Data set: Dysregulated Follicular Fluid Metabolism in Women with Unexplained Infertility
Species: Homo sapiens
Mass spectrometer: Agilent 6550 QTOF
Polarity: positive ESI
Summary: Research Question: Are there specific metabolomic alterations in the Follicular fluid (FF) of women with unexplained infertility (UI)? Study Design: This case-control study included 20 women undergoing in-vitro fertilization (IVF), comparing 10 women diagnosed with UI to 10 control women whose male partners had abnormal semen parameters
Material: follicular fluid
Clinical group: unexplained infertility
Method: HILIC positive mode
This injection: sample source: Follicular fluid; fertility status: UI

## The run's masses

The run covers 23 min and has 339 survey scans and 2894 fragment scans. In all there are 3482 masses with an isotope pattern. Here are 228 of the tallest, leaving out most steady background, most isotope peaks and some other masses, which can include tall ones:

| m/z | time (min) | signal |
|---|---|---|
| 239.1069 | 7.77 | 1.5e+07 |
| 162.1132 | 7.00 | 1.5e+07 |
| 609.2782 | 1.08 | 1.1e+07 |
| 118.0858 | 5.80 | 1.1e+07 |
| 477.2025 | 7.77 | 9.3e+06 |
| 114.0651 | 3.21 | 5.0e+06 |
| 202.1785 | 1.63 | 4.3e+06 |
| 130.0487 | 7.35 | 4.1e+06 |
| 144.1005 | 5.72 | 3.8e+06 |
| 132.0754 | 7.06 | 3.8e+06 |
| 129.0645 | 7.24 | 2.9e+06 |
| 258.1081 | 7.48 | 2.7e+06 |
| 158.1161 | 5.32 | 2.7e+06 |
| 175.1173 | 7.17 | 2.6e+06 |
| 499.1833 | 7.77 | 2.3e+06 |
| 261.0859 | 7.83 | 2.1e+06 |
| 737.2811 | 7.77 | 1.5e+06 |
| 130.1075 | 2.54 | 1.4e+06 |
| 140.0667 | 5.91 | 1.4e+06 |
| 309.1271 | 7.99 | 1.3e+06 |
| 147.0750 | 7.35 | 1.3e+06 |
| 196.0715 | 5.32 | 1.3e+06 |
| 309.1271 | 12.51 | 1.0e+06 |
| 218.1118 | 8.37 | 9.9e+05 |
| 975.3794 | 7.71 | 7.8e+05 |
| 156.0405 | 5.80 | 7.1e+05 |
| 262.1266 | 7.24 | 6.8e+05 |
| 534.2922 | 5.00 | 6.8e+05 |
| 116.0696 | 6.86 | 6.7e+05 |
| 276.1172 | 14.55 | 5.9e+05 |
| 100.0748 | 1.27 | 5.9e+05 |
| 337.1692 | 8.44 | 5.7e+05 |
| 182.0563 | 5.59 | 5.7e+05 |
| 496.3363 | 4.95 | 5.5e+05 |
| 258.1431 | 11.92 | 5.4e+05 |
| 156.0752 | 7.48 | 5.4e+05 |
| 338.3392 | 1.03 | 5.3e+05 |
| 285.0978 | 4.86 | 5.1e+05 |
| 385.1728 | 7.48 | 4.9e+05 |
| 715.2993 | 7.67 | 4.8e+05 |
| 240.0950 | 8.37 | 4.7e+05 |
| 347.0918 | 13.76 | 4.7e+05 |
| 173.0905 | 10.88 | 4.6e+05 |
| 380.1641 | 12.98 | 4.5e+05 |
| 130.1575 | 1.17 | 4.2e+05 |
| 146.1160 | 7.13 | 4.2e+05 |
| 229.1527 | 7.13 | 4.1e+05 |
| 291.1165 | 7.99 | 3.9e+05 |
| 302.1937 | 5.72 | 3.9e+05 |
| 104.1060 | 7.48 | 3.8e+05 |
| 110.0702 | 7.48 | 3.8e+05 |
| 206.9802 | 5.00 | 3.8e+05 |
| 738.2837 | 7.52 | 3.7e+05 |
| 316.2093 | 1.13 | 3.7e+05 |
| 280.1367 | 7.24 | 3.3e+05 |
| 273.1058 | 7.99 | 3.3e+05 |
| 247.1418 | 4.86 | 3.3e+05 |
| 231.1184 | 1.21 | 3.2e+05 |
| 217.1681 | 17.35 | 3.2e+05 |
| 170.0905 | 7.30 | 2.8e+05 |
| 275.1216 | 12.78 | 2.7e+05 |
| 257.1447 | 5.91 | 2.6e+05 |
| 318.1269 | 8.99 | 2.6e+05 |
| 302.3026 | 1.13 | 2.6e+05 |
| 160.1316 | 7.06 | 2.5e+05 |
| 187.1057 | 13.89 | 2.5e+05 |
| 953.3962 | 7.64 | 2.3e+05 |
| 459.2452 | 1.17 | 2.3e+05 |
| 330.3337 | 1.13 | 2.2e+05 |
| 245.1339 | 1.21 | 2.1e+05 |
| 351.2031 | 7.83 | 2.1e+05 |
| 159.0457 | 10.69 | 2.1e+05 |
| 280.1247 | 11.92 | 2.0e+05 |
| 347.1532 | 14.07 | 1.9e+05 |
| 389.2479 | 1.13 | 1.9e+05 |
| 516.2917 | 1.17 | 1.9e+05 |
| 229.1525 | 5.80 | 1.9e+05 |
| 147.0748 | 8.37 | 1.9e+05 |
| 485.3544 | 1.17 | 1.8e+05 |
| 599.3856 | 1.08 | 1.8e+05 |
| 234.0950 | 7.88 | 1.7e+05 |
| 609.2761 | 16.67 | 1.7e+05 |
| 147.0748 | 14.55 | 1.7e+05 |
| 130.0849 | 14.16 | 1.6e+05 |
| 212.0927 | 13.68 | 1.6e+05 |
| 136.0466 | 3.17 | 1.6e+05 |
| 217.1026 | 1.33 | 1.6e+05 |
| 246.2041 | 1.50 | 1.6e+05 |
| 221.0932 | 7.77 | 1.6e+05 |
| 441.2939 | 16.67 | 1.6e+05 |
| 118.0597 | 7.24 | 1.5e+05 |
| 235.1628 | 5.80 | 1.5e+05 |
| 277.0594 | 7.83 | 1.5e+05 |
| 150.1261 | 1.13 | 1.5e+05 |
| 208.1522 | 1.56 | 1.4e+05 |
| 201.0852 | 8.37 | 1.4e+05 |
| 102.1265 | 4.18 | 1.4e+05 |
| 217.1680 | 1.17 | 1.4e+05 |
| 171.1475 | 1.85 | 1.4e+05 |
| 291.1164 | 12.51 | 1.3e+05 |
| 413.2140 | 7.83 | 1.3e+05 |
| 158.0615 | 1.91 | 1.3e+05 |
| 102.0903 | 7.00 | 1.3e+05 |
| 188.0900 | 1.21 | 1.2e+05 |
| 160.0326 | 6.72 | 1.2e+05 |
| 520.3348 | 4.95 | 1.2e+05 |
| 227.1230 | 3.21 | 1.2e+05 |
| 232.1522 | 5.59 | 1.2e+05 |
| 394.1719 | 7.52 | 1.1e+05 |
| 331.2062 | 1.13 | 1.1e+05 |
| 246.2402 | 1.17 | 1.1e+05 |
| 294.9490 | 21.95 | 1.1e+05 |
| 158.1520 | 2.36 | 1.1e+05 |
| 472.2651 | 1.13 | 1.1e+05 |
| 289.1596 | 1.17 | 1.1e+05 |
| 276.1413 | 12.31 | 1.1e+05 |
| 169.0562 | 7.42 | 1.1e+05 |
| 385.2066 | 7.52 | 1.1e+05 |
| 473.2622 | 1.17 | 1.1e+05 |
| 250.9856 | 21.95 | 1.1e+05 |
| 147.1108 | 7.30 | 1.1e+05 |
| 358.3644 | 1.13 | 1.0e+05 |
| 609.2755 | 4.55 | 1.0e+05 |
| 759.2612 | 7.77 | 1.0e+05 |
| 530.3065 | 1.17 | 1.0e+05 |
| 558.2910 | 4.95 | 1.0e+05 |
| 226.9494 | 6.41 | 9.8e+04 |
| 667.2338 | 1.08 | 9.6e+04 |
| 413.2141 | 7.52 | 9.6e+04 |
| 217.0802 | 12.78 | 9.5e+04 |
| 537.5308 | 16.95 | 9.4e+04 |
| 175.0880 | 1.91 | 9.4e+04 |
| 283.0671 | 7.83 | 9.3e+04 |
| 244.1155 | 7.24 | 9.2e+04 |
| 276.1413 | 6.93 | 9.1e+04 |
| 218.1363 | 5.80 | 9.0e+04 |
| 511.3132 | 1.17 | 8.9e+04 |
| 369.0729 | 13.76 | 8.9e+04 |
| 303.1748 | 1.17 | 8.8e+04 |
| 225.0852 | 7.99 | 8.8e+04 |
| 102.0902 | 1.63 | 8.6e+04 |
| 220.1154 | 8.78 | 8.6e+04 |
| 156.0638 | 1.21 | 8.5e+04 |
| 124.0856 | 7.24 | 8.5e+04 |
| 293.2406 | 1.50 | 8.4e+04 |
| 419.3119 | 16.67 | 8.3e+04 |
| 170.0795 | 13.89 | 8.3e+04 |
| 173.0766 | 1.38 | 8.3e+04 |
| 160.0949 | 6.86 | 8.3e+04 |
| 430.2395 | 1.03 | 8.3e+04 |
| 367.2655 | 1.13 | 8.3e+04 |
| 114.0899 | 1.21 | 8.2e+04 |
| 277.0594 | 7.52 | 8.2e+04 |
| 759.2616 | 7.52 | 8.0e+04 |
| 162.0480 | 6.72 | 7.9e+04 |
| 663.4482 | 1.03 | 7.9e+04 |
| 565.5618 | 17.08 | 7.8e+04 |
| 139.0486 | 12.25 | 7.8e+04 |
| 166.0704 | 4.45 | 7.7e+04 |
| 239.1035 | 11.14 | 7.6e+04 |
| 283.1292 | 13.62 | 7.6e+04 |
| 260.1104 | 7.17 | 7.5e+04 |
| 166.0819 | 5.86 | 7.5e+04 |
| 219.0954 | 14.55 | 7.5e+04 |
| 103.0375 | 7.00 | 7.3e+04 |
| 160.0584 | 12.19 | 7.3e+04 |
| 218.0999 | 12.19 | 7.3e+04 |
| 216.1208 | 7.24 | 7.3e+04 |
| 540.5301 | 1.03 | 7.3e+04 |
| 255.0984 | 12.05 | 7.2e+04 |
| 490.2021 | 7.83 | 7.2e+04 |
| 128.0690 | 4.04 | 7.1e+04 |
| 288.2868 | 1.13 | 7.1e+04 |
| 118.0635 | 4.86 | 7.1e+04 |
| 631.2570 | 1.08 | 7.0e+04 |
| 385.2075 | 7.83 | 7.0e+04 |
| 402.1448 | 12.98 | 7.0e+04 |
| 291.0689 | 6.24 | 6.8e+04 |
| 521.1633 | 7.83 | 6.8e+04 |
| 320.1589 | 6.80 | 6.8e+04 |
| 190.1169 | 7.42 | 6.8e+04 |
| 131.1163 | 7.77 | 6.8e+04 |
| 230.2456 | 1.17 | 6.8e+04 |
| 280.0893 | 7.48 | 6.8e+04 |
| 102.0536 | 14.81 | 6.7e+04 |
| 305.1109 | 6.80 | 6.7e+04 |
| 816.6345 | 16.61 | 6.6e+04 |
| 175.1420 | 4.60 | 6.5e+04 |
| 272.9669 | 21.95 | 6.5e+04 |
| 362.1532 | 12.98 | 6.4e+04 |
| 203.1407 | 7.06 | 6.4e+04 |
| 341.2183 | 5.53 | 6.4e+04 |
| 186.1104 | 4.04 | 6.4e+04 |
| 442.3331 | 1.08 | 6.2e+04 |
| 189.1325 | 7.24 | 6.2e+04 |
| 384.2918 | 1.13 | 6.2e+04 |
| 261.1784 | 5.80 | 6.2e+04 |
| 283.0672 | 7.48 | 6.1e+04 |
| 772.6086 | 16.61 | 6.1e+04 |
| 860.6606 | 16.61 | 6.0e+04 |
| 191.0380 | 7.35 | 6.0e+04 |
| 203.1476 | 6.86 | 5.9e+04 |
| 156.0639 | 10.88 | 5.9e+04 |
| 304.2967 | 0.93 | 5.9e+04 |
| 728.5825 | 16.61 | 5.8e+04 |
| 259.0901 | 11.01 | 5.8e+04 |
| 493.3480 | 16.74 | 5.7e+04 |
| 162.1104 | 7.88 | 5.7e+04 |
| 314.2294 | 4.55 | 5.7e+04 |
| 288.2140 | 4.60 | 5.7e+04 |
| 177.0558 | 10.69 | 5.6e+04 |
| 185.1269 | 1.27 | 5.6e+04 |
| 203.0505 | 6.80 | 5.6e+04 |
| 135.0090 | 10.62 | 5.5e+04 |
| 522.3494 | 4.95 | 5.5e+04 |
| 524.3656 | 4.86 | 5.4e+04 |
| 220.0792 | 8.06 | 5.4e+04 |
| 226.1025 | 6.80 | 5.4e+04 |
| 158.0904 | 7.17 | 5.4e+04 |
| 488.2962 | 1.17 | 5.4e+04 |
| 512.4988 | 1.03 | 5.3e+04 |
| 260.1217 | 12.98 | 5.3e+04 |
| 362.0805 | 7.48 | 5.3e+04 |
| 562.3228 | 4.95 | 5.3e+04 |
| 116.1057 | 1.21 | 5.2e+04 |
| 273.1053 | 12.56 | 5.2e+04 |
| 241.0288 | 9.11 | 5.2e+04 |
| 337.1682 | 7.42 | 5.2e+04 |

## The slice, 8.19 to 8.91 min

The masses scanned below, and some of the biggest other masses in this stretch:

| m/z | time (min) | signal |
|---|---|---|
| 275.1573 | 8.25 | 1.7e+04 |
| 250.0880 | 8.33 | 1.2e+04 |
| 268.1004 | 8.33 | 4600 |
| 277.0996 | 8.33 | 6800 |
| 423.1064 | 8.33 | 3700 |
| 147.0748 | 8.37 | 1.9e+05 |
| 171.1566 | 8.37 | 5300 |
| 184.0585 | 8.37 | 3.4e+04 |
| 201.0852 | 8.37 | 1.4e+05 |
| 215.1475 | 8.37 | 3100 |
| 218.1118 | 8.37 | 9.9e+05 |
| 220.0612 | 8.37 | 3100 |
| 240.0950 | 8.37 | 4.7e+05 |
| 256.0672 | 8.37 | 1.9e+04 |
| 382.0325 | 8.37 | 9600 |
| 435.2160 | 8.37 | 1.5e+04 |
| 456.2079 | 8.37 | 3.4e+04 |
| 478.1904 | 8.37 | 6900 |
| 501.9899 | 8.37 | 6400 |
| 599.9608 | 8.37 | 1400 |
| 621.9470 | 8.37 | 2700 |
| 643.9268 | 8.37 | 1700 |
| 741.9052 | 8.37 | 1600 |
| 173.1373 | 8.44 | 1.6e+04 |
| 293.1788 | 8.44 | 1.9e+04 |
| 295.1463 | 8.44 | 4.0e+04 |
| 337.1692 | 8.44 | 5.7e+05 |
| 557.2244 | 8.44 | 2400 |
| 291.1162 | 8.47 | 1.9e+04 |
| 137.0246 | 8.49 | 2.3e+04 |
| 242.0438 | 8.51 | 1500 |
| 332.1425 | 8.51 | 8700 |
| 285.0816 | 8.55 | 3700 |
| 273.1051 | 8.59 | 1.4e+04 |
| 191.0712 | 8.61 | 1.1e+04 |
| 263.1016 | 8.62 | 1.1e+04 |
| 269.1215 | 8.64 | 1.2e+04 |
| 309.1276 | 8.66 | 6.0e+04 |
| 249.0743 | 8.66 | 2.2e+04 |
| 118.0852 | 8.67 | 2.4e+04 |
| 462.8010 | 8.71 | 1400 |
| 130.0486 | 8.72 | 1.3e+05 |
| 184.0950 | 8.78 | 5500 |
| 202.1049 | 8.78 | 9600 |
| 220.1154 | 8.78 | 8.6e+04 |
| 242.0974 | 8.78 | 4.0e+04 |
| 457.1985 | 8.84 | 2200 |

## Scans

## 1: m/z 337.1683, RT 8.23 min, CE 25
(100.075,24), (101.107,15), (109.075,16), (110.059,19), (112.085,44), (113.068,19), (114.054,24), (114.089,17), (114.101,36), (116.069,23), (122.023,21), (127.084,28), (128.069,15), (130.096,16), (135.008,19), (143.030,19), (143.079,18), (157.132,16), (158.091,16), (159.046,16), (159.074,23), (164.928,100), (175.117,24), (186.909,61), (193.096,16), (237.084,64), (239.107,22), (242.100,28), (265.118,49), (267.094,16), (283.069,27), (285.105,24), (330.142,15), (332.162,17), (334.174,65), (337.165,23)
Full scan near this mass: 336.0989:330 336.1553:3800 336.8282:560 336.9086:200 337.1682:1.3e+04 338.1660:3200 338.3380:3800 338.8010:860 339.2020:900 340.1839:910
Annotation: Precursor loses C6H10O5 to 175.117. Small ions: 158.091 C6H12N3O2+, 130.096 C5H12N3O+, 116.069 C5H10NO2+, 114.054 C5H8NO2+, 112.085 C5H10N3+, 110.059 C6H8NO+, 109.075 C6H9N2+, 101.107 C5H13N2+. No formula scored well. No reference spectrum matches.

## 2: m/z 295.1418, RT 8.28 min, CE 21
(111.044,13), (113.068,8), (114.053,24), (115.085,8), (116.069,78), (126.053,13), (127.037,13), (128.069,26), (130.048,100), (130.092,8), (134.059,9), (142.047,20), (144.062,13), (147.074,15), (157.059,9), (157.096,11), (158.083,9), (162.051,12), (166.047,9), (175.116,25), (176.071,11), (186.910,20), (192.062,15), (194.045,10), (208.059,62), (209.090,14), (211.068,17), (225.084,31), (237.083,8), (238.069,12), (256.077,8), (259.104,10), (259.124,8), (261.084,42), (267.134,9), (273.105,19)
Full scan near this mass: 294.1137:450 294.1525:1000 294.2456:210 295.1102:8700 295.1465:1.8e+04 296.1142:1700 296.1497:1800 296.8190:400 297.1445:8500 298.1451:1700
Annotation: Small ions: 147.074 C5H11N2O3+, 130.048 C5H8NO3+, 116.069 C5H10NO2+, 115.085 C5H11N2O+, 114.053 C5H8NO2+, 111.044 C6H7O2+. No formula scored well. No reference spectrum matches.

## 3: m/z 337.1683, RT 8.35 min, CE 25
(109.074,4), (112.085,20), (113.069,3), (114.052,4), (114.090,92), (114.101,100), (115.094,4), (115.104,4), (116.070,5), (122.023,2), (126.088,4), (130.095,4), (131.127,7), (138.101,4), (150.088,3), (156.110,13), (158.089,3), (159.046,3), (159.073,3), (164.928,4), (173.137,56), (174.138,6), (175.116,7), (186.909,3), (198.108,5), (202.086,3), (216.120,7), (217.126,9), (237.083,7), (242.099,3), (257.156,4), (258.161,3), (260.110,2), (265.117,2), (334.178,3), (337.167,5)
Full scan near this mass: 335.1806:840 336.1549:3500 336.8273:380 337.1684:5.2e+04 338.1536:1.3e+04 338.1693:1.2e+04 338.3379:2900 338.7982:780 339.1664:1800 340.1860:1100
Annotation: Small ions: 131.127 C5H15N4+, 114.101 C5H12N3+, 112.085 C5H10N3+. No formula scored well. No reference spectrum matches.

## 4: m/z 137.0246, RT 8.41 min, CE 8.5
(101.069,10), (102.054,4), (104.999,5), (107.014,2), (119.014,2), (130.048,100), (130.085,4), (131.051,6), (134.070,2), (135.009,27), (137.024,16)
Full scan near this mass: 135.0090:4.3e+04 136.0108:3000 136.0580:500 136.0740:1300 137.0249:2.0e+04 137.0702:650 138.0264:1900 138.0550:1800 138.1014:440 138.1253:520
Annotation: No formula scored well. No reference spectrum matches.

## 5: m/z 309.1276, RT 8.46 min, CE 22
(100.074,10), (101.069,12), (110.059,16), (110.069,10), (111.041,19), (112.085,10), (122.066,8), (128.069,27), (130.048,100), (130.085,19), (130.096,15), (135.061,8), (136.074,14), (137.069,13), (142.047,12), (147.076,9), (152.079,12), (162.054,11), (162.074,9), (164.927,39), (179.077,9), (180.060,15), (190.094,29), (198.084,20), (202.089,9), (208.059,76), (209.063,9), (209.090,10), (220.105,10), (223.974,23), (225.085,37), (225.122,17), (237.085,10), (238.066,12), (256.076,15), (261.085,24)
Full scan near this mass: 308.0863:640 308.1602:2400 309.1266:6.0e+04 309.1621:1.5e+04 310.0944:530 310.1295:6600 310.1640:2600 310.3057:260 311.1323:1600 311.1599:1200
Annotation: [M+H]+ of C11H20N2O8; a weak lead is NC(=O)CCC(NCC(=O)C(O)C(O)C(O)CO)C(=O)O or something close to it. A better scan would help confirm this. Estimated probability 0.50.
Assigned peaks: 100.074: C5H10NO+ | 101.069: C4H9N2O+ | 110.059: C6H8NO+ | 128.069: C6H10NO2+ | 130.048: C5H8NO3+ | 130.085: C6H12NO2+ | 136.074: C8H10NO+ | 137.069: C7H9N2O+ | 147.076: C5H11N2O3+ | 162.054: C9H8NO2+ | 208.059: C10H10NO4+ | 209.090: C10H13N2O3+ | 225.085: C10H13N2O4+ | 237.085: C11H13N2O4+
Ranked candidates for C11H20N2O8 [M+H]+: 28% NC(=O)CCC(NCC(=O)C(O)C(O)C(O)CO)C(=O)O | 72% other

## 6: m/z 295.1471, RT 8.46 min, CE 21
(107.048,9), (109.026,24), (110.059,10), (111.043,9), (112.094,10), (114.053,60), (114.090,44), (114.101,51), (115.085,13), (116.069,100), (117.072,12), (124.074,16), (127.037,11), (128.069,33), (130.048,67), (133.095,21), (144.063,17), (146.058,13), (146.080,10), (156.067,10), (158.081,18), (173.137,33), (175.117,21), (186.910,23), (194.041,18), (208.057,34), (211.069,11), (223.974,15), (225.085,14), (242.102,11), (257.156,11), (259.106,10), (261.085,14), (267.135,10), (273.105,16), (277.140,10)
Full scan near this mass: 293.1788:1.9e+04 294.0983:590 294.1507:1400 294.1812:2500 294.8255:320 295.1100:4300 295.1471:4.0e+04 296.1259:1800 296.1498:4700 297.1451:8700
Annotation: Tentative composition C11H23N2O7+. This spectrum alone may not be enough to confirm it. Estimated probability 0.67.
Assigned peaks: 107.048: C7H7O+ | 110.059: C6H8NO+ | 111.043: C6H7O2+ | 114.090: C6H12NO+ | 116.069: C5H10NO2+ | 124.074: C7H10NO+ | 128.069: C6H10NO2+ | 130.048: C5H8NO3+ | 133.095: C5H13N2O2+ | 146.058: C9H8NO+ | 146.080: C6H12NO3+ | 211.069: C9H11N2O4+ | 225.085: C10H13N2O4+

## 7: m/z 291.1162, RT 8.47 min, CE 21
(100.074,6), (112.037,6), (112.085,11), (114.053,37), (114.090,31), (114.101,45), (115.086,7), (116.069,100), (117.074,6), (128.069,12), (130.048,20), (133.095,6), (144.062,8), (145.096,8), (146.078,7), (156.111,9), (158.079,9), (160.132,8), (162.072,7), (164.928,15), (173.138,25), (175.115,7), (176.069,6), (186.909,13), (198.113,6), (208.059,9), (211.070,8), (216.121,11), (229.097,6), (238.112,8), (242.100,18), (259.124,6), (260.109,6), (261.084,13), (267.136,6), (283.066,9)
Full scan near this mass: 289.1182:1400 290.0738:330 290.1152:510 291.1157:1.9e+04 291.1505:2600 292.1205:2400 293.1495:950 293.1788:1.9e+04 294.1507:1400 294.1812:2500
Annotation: Tentative composition C11H19N2O7+. This ion alone may not settle the call. Estimated probability 0.67.
Assigned peaks: 100.074: C5H10NO+ | 114.053: C5H8NO2+ | 114.090: C6H12NO+ | 115.086: C5H11N2O+ | 116.069: C5H10NO2+ | 128.069: C6H10NO2+ | 130.048: C5H8NO3+ | 133.095: C5H13N2O2+ | 145.096: C6H13N2O2+ | 158.079: C7H12NO3+ | 160.132: C8H18NO2+ | 176.069: C10H10NO2+ | 208.059: C10H10NO4+ | 211.070: C9H11N2O4+ | 216.121: C10H18NO4+

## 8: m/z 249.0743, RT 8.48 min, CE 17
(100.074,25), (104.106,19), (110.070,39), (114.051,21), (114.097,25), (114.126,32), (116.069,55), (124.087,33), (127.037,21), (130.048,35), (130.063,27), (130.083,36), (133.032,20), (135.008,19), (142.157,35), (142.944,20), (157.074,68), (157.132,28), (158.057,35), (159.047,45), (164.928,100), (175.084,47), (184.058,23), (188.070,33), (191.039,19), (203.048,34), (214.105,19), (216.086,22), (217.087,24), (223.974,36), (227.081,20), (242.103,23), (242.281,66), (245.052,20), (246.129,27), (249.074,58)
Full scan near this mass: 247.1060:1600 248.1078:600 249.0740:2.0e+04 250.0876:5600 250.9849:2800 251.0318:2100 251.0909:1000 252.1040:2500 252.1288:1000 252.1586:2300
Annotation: Small ions: 157.074 C10H9N2+, 130.048 C5H8NO3+, 116.069 C5H10NO2+, 104.106 C5H14NO+. Often a marker: 104.106 (choline); isomers are possible. No formula scored well. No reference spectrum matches.

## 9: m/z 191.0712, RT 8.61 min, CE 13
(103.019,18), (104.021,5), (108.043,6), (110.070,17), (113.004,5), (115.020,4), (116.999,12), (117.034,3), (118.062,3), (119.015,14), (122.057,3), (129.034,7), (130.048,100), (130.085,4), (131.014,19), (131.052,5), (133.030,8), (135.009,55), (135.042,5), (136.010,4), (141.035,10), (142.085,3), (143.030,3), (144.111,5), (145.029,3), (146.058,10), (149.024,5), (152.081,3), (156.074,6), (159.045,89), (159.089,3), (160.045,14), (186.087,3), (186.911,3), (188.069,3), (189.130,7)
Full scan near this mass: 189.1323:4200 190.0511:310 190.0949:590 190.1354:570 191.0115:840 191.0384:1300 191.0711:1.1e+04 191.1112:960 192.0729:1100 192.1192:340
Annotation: Likely iron adduct ion: FeC7H19O2+. Estimated probability 0.67.

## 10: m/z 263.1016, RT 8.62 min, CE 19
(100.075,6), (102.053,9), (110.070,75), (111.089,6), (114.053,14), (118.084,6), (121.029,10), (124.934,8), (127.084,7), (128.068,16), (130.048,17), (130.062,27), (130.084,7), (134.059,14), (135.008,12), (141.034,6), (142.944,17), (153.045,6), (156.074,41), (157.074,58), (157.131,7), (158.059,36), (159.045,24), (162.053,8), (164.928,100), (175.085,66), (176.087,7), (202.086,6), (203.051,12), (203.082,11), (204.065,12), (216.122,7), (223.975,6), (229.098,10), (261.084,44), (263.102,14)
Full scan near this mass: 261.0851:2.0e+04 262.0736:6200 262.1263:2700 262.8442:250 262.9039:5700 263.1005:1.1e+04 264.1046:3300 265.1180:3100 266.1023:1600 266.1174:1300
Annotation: Precursor loses C2H4O2 to 203.082. Small ions: 130.048 C5H8NO3+, 114.053 C5H8NO2+, 110.070 C5H8N3+, 102.053 C4H8NO2+. Often a marker: 110.070 (histidine immonium); isomers are possible. No formula scored well. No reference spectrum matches.

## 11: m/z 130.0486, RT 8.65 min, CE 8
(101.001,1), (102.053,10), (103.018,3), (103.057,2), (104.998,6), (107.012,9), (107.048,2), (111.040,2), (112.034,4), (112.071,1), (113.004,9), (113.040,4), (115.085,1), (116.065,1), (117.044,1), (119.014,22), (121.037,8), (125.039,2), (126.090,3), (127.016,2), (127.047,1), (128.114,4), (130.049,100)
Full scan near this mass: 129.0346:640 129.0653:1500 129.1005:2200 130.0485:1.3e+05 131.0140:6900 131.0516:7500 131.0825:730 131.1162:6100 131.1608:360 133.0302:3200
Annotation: Tentative composition C5H8NO3+.

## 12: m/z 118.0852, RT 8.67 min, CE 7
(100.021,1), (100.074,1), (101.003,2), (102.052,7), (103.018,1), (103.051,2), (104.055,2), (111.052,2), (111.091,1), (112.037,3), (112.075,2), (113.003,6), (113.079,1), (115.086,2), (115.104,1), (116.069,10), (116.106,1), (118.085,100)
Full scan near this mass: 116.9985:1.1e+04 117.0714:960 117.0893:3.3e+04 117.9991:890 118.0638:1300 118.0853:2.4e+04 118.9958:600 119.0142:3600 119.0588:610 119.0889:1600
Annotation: Ion formula C5H12NO2+; adduct and structure open. A better scan would help confirm this.

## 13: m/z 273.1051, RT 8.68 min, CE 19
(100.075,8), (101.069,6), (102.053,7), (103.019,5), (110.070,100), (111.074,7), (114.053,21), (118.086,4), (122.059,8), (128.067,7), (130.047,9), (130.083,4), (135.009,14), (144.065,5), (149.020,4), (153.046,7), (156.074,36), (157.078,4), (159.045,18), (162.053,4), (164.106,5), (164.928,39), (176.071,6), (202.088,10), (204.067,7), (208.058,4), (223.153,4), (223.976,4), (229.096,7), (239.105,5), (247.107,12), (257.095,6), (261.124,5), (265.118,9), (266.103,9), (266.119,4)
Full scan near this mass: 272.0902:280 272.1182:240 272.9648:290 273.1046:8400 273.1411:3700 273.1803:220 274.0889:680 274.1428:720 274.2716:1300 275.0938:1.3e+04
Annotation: Small ions: 114.053 C5H8NO2+, 110.070 C5H8N3+, 101.069 C4H9N2O+. Often a marker: 110.070 (histidine immonium); isomers are possible. No formula scored well. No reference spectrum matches.

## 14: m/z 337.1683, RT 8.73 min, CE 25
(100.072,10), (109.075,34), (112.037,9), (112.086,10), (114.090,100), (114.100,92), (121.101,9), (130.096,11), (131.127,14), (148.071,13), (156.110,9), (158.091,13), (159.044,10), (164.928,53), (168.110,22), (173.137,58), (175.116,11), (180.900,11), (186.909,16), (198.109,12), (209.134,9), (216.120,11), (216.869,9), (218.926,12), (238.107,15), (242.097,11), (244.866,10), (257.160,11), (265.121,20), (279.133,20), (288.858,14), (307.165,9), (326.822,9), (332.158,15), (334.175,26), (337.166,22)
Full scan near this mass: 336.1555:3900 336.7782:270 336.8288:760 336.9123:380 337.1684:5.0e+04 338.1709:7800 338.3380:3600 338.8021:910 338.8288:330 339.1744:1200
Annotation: Precursor loses C6H10O5 to 175.116. Small ions: 173.137 C7H17N4O+, 130.096 C5H12N3O+, 109.075 C6H9N2+. No formula scored well. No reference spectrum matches.

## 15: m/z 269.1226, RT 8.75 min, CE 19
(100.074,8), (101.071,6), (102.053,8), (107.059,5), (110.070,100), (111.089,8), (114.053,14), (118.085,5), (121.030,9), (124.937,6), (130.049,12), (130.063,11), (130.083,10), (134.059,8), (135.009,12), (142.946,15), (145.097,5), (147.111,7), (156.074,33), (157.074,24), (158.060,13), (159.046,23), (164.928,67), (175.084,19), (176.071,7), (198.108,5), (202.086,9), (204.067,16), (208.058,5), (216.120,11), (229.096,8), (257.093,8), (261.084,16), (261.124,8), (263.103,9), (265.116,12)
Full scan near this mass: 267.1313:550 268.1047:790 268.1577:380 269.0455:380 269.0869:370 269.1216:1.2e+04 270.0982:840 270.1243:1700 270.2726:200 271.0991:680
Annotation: Ion formula C11H17N4O4+; adduct and structure open. A better scan would help confirm this.

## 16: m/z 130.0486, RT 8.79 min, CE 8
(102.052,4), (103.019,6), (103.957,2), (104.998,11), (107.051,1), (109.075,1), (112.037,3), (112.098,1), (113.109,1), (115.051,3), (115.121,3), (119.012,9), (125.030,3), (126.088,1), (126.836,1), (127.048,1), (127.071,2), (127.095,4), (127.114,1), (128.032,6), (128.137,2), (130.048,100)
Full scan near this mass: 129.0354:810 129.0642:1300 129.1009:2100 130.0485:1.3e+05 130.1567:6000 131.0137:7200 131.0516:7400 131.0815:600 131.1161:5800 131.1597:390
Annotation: Tentative composition C5H8NO3+.

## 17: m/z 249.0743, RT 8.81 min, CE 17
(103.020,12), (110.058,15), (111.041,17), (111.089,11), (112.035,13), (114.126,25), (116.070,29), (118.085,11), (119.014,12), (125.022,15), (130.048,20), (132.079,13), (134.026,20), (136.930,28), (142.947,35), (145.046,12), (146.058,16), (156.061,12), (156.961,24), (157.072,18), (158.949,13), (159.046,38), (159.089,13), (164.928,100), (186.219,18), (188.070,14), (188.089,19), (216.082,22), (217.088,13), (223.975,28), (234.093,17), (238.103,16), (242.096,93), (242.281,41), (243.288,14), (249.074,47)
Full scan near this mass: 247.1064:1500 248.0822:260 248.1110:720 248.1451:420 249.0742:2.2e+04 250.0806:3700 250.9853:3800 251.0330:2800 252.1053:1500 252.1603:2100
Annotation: Small ions: 118.085 C5H12NO2+, 116.070 C5H10NO2+. No formula scored well. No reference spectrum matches.

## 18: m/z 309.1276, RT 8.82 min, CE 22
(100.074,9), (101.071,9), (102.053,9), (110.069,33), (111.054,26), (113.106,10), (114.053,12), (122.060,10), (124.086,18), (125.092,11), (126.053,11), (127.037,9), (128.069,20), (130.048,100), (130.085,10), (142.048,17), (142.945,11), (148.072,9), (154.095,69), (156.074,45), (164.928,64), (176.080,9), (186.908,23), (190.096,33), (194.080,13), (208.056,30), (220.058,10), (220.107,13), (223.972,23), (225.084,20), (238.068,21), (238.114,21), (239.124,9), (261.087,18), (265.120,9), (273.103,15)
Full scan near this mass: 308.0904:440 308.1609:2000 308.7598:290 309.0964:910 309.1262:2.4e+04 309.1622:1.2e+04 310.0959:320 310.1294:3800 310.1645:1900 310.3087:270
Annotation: Ion formula C11H21N2O8+; adduct and structure open. A better scan would help confirm this.

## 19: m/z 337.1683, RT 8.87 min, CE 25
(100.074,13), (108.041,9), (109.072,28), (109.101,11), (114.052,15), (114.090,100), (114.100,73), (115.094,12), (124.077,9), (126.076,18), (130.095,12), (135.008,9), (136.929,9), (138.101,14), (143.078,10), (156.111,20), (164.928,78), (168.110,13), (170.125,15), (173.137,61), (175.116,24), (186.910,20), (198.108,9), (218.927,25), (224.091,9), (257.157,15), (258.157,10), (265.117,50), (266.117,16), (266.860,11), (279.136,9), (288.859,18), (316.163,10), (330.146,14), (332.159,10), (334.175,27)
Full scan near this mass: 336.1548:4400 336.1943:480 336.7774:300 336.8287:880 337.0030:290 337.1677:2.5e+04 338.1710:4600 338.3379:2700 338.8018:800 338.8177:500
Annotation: Precursor loses C6H10O5 to 175.116. Small ions: 173.137 C7H17N4O+, 156.111 C7H14N3O+, 138.101 C7H12N3+. No formula scored well. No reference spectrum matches.

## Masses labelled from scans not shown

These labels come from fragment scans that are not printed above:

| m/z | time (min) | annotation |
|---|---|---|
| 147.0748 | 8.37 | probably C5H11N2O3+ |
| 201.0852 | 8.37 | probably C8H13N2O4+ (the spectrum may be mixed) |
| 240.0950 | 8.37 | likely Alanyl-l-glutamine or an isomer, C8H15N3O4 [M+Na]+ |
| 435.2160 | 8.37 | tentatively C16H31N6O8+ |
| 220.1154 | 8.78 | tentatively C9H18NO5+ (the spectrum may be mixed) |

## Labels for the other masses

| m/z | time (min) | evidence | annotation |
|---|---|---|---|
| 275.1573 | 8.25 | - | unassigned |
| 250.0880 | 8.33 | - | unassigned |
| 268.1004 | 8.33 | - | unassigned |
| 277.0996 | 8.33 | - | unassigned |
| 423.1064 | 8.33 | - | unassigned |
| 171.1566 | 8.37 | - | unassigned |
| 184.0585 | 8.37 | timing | probably [M+H-NH3]+ of the molecule that gives 201.0852 (C8H12N2O4) |
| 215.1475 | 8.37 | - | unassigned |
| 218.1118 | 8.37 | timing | probably [M+H]+ of the molecule that gives 240.0950 (likely Alanyl-l-glutamine or an isomer) |
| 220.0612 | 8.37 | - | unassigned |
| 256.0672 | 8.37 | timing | probably [M+K]+ of the molecule that gives 240.0950 (likely Alanyl-l-glutamine or an isomer) |
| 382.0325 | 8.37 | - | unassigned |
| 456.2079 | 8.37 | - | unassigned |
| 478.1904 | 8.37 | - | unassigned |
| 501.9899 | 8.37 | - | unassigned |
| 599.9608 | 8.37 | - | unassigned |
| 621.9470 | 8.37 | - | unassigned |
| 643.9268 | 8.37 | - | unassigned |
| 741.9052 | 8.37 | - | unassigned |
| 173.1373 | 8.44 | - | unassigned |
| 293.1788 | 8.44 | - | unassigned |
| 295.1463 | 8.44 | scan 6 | tentatively C11H23N2O7+ |
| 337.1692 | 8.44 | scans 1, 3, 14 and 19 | unassigned |
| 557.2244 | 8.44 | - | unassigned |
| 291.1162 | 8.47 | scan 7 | tentatively C11H19N2O7+ |
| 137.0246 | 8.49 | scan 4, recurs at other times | unassigned (perhaps background, or a peak's tail) |
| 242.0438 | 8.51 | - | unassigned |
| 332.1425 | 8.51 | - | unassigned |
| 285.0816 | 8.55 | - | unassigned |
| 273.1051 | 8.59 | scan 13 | unassigned |
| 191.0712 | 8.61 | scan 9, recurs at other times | probably an iron adduct ion (perhaps background, or a peak's tail) |
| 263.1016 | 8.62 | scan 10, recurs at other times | unassigned (perhaps background, or a peak's tail) |
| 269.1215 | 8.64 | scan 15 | probably C11H17N4O4+ |
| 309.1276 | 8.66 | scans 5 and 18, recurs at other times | tentatively NC(=O)CCC(NCC(=O)C(O)C(O)C(O)CO)C(=O)O or an isomer, C11H20N2O8 [M+H]+ (perhaps background, or a peak's tail) |
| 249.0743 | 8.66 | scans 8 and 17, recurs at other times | unassigned (perhaps background, or a peak's tail) |
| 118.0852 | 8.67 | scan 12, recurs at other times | probably C5H12NO2+ (perhaps background, or a peak's tail) |
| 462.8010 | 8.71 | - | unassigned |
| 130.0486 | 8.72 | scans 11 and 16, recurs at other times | tentatively C5H8NO3+ (perhaps background, or a peak's tail) |
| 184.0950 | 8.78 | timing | probably [M+H-2H2O]+ of the molecule that gives 220.1154 (tentatively C9H17NO5) |
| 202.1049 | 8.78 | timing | probably [M+H-H2O]+ of the molecule that gives 220.1154 (tentatively C9H17NO5) |
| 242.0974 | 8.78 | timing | probably [M+Na]+ of the molecule that gives 220.1154 (tentatively C9H17NO5) |
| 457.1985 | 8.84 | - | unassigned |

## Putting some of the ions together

- At 8.37 min, 3 masses probably come from one molecule, likely Alanyl-l-glutamine or an isomer (C8H15N3O4): 240.0950 [M+Na]+, 218.1118 [M+H]+ and 256.0672 [M+K]+.
- At 8.37 min, 2 masses probably come from one molecule, C8H12N2O4: 201.0852 [M+H]+ and 184.0585 [M+H-NH3]+.
- At 8.78 min, 4 masses probably come from one molecule, C9H17NO5: 220.1154 [M+H]+, 242.0974 [M+Na]+, 202.1049 [M+H-H2O]+ and 184.0950 [M+H-2H2O]+.